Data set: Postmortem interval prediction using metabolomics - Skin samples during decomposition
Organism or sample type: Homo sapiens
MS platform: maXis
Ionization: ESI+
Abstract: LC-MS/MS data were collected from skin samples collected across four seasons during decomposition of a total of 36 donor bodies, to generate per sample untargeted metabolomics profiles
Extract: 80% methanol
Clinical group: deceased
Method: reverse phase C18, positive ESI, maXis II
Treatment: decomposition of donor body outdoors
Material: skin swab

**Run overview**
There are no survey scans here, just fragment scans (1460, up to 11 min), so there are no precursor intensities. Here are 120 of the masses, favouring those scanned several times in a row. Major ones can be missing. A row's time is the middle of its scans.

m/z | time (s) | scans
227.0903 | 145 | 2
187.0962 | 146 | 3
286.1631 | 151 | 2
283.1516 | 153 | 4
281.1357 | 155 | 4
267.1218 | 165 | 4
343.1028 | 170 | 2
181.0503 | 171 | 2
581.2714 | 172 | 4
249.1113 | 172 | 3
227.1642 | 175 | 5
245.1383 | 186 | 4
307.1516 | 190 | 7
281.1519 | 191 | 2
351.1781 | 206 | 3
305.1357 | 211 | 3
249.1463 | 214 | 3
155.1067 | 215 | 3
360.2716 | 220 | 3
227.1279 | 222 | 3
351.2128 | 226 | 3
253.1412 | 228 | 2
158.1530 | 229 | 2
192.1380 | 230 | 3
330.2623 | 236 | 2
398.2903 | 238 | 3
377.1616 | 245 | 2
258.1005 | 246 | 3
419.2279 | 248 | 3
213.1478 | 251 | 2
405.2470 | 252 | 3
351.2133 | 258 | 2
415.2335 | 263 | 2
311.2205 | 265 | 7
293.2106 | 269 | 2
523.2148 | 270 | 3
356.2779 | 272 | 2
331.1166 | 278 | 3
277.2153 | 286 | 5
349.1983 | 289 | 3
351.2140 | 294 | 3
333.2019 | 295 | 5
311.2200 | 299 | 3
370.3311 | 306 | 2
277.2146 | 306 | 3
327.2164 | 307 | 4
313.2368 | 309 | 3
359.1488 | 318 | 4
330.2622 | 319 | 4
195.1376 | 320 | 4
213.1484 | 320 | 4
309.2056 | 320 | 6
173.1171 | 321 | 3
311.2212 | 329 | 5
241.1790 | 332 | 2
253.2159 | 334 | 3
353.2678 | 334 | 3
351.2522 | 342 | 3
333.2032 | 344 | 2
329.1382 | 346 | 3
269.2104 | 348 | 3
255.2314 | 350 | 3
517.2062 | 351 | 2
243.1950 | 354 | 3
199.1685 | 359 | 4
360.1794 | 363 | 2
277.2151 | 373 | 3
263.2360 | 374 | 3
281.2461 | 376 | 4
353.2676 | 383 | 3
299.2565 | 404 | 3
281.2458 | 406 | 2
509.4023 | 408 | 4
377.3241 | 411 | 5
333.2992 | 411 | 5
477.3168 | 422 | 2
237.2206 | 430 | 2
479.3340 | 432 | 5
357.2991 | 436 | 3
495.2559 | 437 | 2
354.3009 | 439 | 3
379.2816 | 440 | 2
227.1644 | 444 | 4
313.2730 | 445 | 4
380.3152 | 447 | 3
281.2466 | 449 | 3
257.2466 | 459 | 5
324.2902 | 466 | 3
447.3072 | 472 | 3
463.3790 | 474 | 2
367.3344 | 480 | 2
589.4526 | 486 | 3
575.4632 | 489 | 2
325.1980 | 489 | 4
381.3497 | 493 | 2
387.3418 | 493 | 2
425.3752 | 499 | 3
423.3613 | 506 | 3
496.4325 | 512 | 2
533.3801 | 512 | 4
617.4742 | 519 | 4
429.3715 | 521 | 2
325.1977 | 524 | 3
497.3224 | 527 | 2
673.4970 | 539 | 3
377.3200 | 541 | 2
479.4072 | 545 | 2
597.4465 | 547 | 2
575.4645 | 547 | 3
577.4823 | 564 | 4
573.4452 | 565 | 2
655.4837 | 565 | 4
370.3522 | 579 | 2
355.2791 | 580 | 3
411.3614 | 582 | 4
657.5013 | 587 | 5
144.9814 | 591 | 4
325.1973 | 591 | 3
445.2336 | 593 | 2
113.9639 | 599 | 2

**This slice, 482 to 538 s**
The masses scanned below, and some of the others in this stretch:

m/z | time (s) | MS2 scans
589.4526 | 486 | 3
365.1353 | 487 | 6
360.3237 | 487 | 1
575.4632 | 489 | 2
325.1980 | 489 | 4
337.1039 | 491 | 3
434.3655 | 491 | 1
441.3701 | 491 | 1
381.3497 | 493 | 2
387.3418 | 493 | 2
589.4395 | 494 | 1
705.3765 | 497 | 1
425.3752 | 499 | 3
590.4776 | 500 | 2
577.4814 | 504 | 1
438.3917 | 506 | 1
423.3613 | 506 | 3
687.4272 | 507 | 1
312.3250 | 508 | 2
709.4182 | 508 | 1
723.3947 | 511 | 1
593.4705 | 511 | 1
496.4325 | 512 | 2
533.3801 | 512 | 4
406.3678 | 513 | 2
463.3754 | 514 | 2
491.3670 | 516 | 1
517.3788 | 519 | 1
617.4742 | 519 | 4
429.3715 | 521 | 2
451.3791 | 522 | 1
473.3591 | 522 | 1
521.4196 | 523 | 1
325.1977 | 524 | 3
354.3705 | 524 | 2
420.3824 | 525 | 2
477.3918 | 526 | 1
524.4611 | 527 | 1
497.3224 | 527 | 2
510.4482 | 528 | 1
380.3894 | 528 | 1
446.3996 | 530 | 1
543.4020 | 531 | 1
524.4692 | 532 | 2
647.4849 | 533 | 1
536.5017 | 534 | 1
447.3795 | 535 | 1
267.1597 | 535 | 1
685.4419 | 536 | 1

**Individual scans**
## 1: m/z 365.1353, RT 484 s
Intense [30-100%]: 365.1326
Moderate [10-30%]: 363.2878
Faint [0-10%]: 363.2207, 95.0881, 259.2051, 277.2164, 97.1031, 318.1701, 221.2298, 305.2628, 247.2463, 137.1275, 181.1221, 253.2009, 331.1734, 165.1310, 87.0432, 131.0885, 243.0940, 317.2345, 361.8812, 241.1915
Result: The ion is C20H22NaO5+. This ion alone may not settle the call.

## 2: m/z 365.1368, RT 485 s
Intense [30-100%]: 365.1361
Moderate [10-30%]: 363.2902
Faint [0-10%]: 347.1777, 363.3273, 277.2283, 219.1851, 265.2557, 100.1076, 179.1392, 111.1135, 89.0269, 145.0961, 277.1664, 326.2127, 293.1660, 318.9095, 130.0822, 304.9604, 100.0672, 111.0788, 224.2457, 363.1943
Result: Ion formula probably C20H22NaO5+. This ion alone may not settle the call.

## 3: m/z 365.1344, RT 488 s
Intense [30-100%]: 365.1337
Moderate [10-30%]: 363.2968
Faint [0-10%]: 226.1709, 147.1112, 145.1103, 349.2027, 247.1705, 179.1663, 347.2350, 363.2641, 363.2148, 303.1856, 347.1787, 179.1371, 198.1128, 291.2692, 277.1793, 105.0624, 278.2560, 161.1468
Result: The ion is C20H22NaO5+. This ion alone may not settle the call.

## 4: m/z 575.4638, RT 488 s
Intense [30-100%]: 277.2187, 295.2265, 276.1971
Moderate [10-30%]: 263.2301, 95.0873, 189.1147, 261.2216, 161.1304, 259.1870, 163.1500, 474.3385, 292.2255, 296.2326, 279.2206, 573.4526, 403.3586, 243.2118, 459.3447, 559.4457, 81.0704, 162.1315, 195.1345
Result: Ion formula probably C36H63O5+. A better scan would help confirm this.
Peaks:
459.3447 C29H47O4+
403.3586 C27H47O2+
295.2265 C18H31O3+
277.2187 C18H29O2+
261.2216 C18H29O+
243.2118 C18H27+
163.1500 C12H19+
95.0873 C7H11+
81.0704 C6H9+

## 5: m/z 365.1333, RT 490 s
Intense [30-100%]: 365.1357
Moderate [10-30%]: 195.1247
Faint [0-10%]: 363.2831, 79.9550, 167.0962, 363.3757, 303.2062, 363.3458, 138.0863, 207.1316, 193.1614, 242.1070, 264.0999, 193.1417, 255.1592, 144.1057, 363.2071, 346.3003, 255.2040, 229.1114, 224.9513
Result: The ion is C20H22NaO5+. This ion alone may not settle the call.

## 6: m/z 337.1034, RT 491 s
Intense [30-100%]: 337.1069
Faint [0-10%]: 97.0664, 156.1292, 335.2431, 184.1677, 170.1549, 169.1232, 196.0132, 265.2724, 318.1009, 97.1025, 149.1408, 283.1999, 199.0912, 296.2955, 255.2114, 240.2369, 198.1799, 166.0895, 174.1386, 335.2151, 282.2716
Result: The ion is C18H18NaO5+. This ion alone may not settle the call.

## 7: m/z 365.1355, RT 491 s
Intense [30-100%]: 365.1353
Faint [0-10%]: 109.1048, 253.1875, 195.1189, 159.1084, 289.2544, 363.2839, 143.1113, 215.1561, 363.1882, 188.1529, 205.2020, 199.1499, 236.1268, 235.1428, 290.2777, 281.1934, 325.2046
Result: The ion is C20H22NaO5+. This ion alone may not settle the call.

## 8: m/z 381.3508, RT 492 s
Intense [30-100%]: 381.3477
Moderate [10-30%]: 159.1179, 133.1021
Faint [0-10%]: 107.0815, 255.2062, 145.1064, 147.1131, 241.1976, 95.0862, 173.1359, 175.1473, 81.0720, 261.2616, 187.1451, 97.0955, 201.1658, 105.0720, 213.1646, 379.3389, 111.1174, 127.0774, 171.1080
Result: Ion formula probably C28H45+.

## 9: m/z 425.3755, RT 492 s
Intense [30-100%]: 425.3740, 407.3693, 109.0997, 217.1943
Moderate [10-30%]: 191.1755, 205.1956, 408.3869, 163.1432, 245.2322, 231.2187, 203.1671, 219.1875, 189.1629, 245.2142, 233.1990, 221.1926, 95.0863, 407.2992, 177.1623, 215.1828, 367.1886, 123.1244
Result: Ion formula probably C30H49O+.

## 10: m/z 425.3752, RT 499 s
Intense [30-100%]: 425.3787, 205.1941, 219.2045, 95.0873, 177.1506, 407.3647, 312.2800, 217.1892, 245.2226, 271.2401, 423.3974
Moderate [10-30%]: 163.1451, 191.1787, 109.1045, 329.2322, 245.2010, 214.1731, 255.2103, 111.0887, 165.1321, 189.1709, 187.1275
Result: Ion formula probably C30H49O+. Much of the strong signal is not assigned to this ion.

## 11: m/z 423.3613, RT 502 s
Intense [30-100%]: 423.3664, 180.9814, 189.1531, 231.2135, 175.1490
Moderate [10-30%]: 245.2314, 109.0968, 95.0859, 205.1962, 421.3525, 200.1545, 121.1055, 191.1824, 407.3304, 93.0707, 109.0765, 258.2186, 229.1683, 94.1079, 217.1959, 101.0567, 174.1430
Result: Ion formula probably C30H47O+. A better scan would help confirm this. Much of the strong signal is not assigned to this ion.

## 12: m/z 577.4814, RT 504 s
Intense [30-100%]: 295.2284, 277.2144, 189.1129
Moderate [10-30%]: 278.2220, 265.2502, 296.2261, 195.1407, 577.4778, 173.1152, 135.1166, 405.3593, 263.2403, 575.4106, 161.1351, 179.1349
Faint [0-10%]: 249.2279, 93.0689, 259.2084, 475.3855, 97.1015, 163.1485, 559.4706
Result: The ion is C36H65O5+.
Peaks:
577.4778 C36H65O5+ (precursor)
559.4706 C36H63O4+ (H2O lost)
405.3593 C23H49O5+
295.2284 C18H31O3+
277.2144 C18H29O2+
265.2502 C18H33O+
259.2084 C18H27O+
189.1129 C9H17O4+
163.1485 C12H19+
135.1166 C10H15+
97.1015 C7H13+
93.0689 C7H9+

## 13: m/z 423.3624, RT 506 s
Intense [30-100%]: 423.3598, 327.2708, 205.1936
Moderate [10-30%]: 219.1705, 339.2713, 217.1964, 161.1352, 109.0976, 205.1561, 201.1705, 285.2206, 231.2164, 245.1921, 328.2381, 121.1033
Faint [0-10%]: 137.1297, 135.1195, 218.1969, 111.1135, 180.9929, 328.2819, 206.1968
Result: Ion formula probably C30H47O+. A better scan would help confirm this.

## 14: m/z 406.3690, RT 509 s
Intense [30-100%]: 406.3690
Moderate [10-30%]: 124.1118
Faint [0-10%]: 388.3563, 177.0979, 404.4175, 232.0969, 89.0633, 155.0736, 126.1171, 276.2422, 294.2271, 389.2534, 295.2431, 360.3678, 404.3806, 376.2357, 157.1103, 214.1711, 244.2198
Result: Precursor loses CH2O2 to 360.3678. Ranked ion formulas (unconfirmed): C26H48NO2+, score 0.72. Top candidate: [M+H]+ of C26H47NO2. If C26H48NO2+: assigned product ions: 388.3563 C26H46NO+, 124.1118 C8H14N+.

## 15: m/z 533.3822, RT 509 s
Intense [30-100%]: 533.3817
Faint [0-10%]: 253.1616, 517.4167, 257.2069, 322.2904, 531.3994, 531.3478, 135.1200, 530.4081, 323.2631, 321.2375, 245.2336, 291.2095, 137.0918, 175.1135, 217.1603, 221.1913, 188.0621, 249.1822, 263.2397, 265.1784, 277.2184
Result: The ion is C30H54NaO6+. This ion alone may not settle the call.

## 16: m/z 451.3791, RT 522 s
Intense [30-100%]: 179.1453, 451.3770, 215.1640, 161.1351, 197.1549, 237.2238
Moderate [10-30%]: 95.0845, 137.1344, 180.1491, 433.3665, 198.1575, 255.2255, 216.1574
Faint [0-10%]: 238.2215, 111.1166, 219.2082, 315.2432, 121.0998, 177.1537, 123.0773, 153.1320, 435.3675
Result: Ion formula probably C28H51O4+. A better scan would help confirm this.

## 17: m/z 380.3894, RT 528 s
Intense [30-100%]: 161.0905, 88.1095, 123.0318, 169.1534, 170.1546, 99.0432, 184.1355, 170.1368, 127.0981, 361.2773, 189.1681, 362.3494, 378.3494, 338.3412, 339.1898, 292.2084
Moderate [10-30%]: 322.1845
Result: Precursor loses C3H6 to 338.3412. Small ions: 161.0905 C6H13N2O3+.

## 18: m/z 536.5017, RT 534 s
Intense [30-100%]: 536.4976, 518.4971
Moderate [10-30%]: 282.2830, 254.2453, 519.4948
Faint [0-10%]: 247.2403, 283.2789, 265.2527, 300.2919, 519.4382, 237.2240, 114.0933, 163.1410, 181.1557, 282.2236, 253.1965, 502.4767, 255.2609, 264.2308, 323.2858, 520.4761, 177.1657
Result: Likely the lipid Cer 34:2;O2 (C34H65NO3, [M+H]+).
Peaks:
536.4976 C34H66NO3+ (precursor)
520.4761 C33H62NO3+ (CH4 lost)
518.4971 C34H64NO2+ (H2O lost)
300.2919 C18H38NO2+
265.2527 C18H33O+
264.2308 C17H30NO+
254.2453 C16H32NO+
253.1965 C19H25+
247.2403 C18H31+
237.2240 C16H29O+
177.1657 C13H21+

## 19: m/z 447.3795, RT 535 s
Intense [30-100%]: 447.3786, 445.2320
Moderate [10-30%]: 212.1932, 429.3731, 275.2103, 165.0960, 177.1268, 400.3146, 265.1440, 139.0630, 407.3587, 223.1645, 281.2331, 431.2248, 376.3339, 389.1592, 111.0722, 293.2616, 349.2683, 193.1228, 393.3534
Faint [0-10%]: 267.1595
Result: Precursor loses H2O to 429.3731.

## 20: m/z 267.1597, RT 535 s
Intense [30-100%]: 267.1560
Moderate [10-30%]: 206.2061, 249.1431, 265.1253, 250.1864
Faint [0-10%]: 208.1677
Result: Ion formula probably C15H23O4+. A better scan would help confirm this.

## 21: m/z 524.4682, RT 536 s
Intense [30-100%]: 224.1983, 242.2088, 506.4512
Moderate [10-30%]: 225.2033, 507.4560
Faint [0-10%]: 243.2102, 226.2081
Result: Ion formula probably C32H62NO4+. A better scan would help confirm this. Much of the strong signal is not assigned to this ion.

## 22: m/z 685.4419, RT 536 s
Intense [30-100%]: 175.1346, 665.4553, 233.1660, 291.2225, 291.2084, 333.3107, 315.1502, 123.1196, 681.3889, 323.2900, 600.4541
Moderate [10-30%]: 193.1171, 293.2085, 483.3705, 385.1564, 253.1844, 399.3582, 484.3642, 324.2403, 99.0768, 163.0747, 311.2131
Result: Ion formula probably C42H63NaO4P+. This ion alone may not settle the call.

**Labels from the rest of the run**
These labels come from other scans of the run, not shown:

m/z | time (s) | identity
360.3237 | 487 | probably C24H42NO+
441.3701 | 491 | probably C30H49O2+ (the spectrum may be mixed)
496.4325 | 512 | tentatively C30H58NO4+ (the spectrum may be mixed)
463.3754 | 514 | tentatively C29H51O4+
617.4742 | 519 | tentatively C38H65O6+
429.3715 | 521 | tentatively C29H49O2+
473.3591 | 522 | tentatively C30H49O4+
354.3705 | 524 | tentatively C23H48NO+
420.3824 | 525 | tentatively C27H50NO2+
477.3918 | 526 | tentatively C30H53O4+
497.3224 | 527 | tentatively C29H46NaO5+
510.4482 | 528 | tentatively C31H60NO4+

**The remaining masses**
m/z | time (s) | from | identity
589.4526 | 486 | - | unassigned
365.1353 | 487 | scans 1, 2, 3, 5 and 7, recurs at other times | probably C20H22NaO5+ (perhaps background, or a peak's tail)
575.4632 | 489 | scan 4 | tentatively C36H63O5+
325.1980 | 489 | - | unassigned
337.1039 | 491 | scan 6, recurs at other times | probably C18H18NaO5+ (perhaps background, or a peak's tail)
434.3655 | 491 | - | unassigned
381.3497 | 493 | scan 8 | tentatively C28H45+
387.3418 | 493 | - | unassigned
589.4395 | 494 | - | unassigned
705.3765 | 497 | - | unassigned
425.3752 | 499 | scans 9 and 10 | tentatively C30H49O+
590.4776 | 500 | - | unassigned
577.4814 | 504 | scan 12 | C36H65O5+
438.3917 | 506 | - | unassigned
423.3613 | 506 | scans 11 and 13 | tentatively C30H47O+ (the spectrum may be mixed)
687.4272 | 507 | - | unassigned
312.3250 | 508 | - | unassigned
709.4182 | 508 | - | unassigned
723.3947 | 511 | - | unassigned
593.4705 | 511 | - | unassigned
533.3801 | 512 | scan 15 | probably C30H54NaO6+
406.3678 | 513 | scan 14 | unassigned
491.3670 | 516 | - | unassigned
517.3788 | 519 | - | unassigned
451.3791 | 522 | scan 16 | tentatively C28H51O4+
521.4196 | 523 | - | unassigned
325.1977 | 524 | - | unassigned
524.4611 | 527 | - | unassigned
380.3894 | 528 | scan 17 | unassigned
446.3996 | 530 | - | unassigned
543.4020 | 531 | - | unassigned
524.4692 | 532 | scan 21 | tentatively C32H62NO4+ (the spectrum may be mixed)
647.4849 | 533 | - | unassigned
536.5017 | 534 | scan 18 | likely Cer 34:2;O2, C34H65NO3 [M+H]+
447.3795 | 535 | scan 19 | unassigned
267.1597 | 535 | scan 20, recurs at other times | tentatively C15H23O4+ (perhaps background, or a peak's tail)
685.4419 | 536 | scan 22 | tentatively C42H63NaO4P+